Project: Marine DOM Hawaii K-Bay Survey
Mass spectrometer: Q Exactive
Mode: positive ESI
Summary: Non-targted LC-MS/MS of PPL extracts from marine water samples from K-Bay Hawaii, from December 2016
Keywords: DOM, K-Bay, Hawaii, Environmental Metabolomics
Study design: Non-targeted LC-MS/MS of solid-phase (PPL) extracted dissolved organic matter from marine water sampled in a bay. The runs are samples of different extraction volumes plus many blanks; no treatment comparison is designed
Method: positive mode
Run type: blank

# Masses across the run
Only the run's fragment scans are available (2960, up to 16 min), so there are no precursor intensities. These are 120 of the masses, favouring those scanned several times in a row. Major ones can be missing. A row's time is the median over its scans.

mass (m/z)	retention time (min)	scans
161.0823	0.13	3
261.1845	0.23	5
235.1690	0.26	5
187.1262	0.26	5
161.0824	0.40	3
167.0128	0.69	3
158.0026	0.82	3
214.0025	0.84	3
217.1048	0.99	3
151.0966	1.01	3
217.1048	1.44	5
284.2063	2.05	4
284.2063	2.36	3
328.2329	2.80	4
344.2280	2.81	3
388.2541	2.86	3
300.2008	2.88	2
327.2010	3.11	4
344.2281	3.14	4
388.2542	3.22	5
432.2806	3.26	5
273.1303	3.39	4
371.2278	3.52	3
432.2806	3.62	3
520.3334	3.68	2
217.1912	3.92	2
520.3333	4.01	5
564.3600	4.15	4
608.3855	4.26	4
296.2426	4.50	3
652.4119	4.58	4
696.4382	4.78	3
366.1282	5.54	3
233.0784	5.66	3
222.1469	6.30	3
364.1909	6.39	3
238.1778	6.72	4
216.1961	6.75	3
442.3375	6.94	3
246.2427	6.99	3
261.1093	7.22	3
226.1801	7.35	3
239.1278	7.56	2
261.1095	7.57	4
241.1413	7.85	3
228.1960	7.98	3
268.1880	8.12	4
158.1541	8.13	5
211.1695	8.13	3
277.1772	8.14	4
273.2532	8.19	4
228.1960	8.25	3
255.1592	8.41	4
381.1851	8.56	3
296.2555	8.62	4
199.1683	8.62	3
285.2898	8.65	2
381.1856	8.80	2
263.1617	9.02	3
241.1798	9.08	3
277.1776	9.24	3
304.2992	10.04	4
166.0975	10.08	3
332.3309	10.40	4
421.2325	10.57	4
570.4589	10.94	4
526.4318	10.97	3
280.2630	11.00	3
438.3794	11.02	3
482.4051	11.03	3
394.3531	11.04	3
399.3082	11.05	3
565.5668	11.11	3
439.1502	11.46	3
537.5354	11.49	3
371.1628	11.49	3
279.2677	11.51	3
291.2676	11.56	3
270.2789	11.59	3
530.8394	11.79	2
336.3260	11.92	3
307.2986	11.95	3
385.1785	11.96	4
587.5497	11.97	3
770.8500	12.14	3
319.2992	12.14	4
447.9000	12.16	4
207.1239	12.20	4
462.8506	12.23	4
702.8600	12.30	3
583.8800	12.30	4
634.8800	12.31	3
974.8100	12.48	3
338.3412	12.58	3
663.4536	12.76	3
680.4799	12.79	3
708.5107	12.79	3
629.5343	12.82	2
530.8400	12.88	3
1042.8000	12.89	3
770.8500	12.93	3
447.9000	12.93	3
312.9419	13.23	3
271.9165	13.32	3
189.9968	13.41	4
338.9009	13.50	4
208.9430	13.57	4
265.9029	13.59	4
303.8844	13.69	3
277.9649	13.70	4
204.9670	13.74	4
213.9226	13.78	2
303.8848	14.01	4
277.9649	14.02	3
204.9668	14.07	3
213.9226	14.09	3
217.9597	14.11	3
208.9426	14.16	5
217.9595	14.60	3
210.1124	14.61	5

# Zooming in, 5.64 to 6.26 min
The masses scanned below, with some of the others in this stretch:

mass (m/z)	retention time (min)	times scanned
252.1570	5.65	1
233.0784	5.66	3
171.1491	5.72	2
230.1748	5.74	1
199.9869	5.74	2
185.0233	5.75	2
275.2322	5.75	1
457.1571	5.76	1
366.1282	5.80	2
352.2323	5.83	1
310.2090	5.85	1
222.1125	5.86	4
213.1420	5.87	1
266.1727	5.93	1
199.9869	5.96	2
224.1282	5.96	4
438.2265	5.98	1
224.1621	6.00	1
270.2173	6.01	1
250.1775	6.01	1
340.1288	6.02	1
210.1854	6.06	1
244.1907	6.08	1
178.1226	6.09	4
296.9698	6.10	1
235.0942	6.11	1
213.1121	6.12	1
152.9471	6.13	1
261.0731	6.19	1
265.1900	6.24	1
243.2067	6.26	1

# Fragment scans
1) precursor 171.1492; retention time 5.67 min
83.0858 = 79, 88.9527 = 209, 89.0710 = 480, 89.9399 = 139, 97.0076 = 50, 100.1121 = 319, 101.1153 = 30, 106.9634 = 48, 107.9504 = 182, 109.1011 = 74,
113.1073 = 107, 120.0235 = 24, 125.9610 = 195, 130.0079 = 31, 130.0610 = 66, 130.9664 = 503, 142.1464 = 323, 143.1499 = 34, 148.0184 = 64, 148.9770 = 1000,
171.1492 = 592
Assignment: C9H19N2O+; most likely C9H18N2O as [M+H]+. No structure assigned. Much of the strong signal is not assigned to this ion.

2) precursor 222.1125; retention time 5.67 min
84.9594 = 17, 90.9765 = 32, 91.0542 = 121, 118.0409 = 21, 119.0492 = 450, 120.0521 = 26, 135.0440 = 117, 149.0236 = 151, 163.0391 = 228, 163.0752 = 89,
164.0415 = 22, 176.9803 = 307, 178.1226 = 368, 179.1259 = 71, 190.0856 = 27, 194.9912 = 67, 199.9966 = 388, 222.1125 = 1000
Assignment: Ion formula probably C12H16NO3+.
Annotated peaks: 222.1125 C12H16NO3+ (precursor); 190.0856 C11H12NO2+ (loss of CH4O); 178.1226 C11H16NO+ (loss of CO2); 163.0752 C10H11O2+ (loss of C2H5NO); 163.0391 C9H7O3+ (loss of C3H9N); 149.0236 C8H5O3+ (loss of C4H11N); 135.0440 C8H7O2+ (loss of C4H9NO); 119.0492 C8H7O+; 91.0542 C7H7+

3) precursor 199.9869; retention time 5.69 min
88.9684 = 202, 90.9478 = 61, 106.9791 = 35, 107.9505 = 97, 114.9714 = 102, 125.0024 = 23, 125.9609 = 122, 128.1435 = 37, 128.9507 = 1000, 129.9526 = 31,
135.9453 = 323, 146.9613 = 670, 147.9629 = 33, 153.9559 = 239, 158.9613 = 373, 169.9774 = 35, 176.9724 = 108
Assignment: Likely inorganic or metal-containing ion.

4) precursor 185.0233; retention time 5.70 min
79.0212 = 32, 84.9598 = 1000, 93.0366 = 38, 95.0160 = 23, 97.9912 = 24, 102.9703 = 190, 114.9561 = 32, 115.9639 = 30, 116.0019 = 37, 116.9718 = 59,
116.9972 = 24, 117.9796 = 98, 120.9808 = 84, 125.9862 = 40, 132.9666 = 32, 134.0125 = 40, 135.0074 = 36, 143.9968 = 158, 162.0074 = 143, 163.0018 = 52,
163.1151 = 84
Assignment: Likely calcium adduct ion: CaC5H9N2O3+.

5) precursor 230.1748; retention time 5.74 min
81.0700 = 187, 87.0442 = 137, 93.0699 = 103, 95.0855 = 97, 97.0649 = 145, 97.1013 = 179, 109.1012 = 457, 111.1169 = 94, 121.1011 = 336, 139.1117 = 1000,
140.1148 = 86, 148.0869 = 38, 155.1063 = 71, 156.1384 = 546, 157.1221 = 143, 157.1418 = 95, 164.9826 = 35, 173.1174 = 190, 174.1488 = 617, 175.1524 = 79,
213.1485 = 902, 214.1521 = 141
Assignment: Ion formula C12H24NO3+; adduct and structure open.
Annotated peaks: 213.1485 C12H21O3+ (loss of NH3); 174.1488 C9H20NO2+ (loss of C3H4O); 173.1174 C9H17O3+ (loss of C3H7N); 157.1221 C9H17O2+ (loss of C3H7NO); 156.1384 C9H18NO+ (loss of C3H6O2); 155.1063 C9H15O2+ (loss of C3H9NO); 139.1117 C9H15O+ (loss of C3H9NO2); 121.1011 C9H13+; 111.1169 C8H15+; 109.1012 C8H13+; 97.1013 C7H13+; 97.0649 C6H9O+; 95.0855 C7H11+; 93.0699 C7H9+; 87.0442 C4H7O2+; 81.0700 C6H9+

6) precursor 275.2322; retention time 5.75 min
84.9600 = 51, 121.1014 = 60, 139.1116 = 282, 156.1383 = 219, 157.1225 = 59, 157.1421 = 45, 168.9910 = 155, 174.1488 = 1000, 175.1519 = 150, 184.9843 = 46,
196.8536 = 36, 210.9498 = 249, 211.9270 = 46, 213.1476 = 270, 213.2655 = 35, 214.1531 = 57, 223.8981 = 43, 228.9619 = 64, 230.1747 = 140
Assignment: Losses from the precursor: C2H7N to 230.1747. By mass alone: 157.1225 C9H17O2+. Tentative formulas, best first: C14H31N2O3+, score 0.15.

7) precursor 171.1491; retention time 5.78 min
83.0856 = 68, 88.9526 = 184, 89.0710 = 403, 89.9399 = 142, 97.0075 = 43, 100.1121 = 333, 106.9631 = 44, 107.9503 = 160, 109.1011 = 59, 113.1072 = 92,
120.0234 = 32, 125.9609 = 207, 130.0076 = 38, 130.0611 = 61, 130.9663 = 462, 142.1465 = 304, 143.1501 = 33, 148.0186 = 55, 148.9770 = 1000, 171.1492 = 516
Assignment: C9H19N2O+; most likely C9H18N2O as [M+H]+. No structure assigned. Much of the strong signal is not assigned to this ion.

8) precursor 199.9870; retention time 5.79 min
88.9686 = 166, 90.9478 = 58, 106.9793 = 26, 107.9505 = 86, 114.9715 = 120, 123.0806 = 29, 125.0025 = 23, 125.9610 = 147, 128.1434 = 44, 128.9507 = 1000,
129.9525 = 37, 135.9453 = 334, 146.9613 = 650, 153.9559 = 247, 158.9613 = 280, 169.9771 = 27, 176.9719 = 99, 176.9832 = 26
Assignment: Likely inorganic or metal-containing ion.

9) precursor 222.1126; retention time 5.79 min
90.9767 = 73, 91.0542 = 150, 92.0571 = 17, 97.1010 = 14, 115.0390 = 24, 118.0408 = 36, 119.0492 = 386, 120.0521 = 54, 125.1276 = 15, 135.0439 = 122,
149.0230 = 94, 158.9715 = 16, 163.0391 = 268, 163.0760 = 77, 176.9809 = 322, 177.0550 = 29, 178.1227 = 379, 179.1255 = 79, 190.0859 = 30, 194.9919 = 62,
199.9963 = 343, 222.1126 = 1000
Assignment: Ion formula probably C12H16NO3+.
Annotated peaks: 222.1126 C12H16NO3+ (precursor); 190.0859 C11H12NO2+ (loss of CH4O); 178.1227 C11H16NO+ (loss of CO2); 177.0550 C10H9O3+ (loss of C2H7N); 163.0760 C10H11O2+ (loss of C2H5NO); 163.0391 C9H7O3+ (loss of C3H9N); 149.0230 C8H5O3+ (loss of C4H11N); 135.0439 C8H7O2+ (loss of C4H9NO); 119.0492 C8H7O+; 115.0390 C5H7O3+; 91.0542 C7H7+

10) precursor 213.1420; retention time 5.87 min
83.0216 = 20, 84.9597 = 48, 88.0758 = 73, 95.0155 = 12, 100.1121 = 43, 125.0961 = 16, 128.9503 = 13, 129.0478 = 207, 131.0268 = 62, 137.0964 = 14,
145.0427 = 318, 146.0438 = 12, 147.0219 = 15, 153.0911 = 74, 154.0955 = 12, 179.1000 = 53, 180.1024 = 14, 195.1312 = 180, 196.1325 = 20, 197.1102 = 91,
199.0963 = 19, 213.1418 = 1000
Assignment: Losses from the precursor: H2O to 195.1312. By mass alone: 100.1121 C6H14N+.

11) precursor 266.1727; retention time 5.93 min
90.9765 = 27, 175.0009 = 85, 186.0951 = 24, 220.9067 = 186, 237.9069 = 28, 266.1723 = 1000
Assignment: Ion formula probably C13H25NNaO3+. This ion alone may not settle the call.

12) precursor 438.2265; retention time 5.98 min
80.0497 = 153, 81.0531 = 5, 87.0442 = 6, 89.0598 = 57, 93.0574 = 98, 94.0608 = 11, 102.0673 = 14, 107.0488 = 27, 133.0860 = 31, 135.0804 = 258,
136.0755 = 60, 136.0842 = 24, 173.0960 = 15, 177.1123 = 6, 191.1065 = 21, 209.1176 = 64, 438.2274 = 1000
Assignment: C26H32NO5+; most likely C26H32NO5 as [M]+. No structure assigned. Likely class: Benzene and substituted derivatives.
Annotated peaks: 438.2274 C26H32NO5+ (precursor); 209.1176 C12H17O3+; 191.1065 C12H15O2+; 173.0960 C12H13O+; 136.0755 C8H10NO+; 135.0804 C9H11O+; 107.0488 C7H7O+; 93.0574 C6H7N+•; 80.0497 C5H6N+
Structure candidates for C26H32NO5 [M]+, most likely first: CC(C)(c1ccc(OCC(O)CO)cc1)c1ccc(OCC(O)C[n+]2ccccc2)cc1 (in silico), p=20%; something else, p=80%

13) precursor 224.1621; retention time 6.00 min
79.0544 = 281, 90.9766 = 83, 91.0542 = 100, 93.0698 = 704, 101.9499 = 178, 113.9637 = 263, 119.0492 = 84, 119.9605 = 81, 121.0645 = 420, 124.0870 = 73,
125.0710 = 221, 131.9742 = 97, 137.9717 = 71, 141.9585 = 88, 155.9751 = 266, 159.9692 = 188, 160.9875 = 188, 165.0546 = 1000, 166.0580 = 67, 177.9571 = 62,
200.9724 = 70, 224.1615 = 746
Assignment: Not annotated.

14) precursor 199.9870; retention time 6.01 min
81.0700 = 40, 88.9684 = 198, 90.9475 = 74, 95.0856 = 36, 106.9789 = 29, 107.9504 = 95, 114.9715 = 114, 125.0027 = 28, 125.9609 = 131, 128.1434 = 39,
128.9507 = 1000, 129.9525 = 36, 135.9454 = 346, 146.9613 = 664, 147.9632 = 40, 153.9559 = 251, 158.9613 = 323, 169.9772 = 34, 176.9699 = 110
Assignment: Likely inorganic or metal-containing ion.

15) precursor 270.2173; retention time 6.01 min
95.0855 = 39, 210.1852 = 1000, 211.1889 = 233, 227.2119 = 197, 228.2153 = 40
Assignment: C14H28N3O2+; most likely C14H27N3O2 as [M+H]+. No structure assigned.
Annotated peaks: 227.2119 C13H27N2O+ (loss of HNCO); 210.1852 C13H24NO+ (loss of CH4N2O)

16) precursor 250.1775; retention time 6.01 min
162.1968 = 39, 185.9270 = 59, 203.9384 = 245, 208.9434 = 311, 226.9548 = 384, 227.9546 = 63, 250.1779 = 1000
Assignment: Likely inorganic or metal-containing ion.

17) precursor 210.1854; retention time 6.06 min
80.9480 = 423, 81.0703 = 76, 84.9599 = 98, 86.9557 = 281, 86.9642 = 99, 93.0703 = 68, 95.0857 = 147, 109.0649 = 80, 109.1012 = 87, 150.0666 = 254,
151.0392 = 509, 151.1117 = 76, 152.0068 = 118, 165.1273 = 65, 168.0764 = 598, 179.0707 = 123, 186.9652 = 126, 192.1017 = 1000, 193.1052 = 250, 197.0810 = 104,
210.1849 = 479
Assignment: Ion formula probably C13H24NO+. The call may need more than this one scan. Much of the strong signal is not assigned to this ion.

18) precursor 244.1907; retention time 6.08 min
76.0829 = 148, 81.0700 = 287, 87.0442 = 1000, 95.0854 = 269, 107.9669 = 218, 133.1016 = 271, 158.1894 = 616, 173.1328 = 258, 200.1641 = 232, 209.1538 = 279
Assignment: Ion formula probably C13H26NO3+.
Annotated peaks: 209.1538 C13H21O2+ (loss of H2O + NH3); 200.1641 C11H22NO2+ (loss of C2H4O); 173.1328 C13H17+; 158.1894 C10H24N+ (loss of C3H2O3); 133.1016 C10H13+; 95.0854 C7H11+; 87.0442 C4H7O2+; 81.0700 C6H9+

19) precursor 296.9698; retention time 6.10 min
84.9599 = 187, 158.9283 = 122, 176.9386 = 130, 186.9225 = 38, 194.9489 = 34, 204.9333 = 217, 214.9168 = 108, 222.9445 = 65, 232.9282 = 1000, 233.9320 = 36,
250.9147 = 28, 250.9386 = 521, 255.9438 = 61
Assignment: Likely inorganic or metal-containing ion.

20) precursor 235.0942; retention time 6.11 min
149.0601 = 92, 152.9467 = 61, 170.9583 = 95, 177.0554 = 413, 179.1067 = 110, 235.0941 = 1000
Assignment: Ion formula probably C11H16NaO4+.

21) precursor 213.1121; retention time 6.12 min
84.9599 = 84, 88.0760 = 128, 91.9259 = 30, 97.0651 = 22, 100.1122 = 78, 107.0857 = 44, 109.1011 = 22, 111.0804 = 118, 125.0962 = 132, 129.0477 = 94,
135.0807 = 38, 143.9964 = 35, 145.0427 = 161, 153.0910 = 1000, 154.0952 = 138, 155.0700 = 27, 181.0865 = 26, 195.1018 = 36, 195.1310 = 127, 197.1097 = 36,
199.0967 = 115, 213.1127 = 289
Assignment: C11H17O4+; most likely C11H16O4 as [M+H]+. No structure assigned.
Annotated peaks: 213.1127 C11H17O4+ (precursor); 199.0967 C10H15O4+ (loss of CH2); 153.0910 C9H13O2+ (loss of C2H4O2); 125.0962 C8H13O+ (loss of C3H4O3); 111.0804 C7H11O+; 107.0857 C8H11+

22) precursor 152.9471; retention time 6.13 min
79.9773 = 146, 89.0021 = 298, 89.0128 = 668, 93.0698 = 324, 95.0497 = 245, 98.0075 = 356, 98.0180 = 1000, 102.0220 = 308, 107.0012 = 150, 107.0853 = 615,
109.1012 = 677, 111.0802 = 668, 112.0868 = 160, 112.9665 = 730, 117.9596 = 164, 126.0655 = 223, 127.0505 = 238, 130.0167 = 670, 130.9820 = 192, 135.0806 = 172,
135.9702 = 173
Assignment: Unassigned.

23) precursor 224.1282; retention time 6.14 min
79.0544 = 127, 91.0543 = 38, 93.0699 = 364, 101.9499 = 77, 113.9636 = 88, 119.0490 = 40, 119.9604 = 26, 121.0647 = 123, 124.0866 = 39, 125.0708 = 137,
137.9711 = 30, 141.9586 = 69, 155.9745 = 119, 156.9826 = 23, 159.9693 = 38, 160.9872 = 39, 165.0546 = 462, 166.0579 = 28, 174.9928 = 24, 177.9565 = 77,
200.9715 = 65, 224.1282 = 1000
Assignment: Ion formula C12H18NO3+; adduct and structure open.
Annotated peaks: 224.1282 C12H18NO3+ (precursor); 165.0546 C9H9O3+ (loss of C3H9N); 121.0647 C8H9O+; 119.0490 C8H7O+; 93.0699 C7H9+; 91.0543 C7H7+; 79.0544 C6H7+

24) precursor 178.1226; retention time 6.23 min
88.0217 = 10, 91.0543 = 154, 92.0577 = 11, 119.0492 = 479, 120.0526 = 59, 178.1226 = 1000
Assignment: Ion formula C11H16NO+; adduct and structure open.
Annotated peaks: 178.1226 C11H16NO+ (precursor); 119.0492 C8H7O+ (loss of C3H9N); 91.0543 C7H7+ (loss of C4H9NO)

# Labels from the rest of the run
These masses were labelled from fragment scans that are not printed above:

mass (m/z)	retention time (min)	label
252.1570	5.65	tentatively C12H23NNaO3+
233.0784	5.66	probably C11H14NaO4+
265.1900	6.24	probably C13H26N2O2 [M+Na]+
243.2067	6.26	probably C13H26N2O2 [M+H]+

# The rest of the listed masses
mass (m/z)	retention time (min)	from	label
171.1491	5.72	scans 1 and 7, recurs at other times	probably C9H18N2O [M+H]+ (the spectrum may be mixed) (perhaps background, or a peak's tail)
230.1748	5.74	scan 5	C12H24NO3+
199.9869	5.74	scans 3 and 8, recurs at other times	probably an inorganic or metal-containing ion (perhaps background, or a peak's tail)
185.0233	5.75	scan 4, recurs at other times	probably a calcium adduct ion (perhaps background, or a peak's tail)
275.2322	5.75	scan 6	unknown
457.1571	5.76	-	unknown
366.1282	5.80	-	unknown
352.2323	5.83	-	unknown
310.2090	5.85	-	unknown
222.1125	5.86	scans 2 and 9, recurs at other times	tentatively C12H16NO3+ (perhaps background, or a peak's tail)
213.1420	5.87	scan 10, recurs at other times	unknown (perhaps background, or a peak's tail)
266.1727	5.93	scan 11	tentatively C13H25NNaO3+
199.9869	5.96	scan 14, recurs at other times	probably an inorganic or metal-containing ion (perhaps background, or a peak's tail)
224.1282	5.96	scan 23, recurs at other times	C12H18NO3+ (perhaps background, or a peak's tail)
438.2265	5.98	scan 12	probably C26H32NO5 [M]+
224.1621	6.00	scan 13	unknown
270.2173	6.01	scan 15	probably C14H27N3O2 [M+H]+
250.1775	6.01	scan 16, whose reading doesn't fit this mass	unknown
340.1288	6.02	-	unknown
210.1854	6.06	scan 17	tentatively C13H24NO+ (the spectrum may be mixed)
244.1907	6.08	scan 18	tentatively C13H26NO3+
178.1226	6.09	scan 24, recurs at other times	C11H16NO+ (perhaps background, or a peak's tail)
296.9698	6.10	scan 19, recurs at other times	probably an inorganic or metal-containing ion (perhaps background, or a peak's tail)
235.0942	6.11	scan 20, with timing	probably [M+Na]+ of the molecule that gives 213.1121 (C11H16O4)
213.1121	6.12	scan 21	probably C11H16O4 [M+H]+
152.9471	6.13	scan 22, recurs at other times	unknown (perhaps background, or a peak's tail)
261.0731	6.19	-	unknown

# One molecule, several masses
- At 6.12 min, 2 masses probably come from one molecule, C11H16O4: 213.1121 [M+H]+ and 235.0942 [M+Na]+.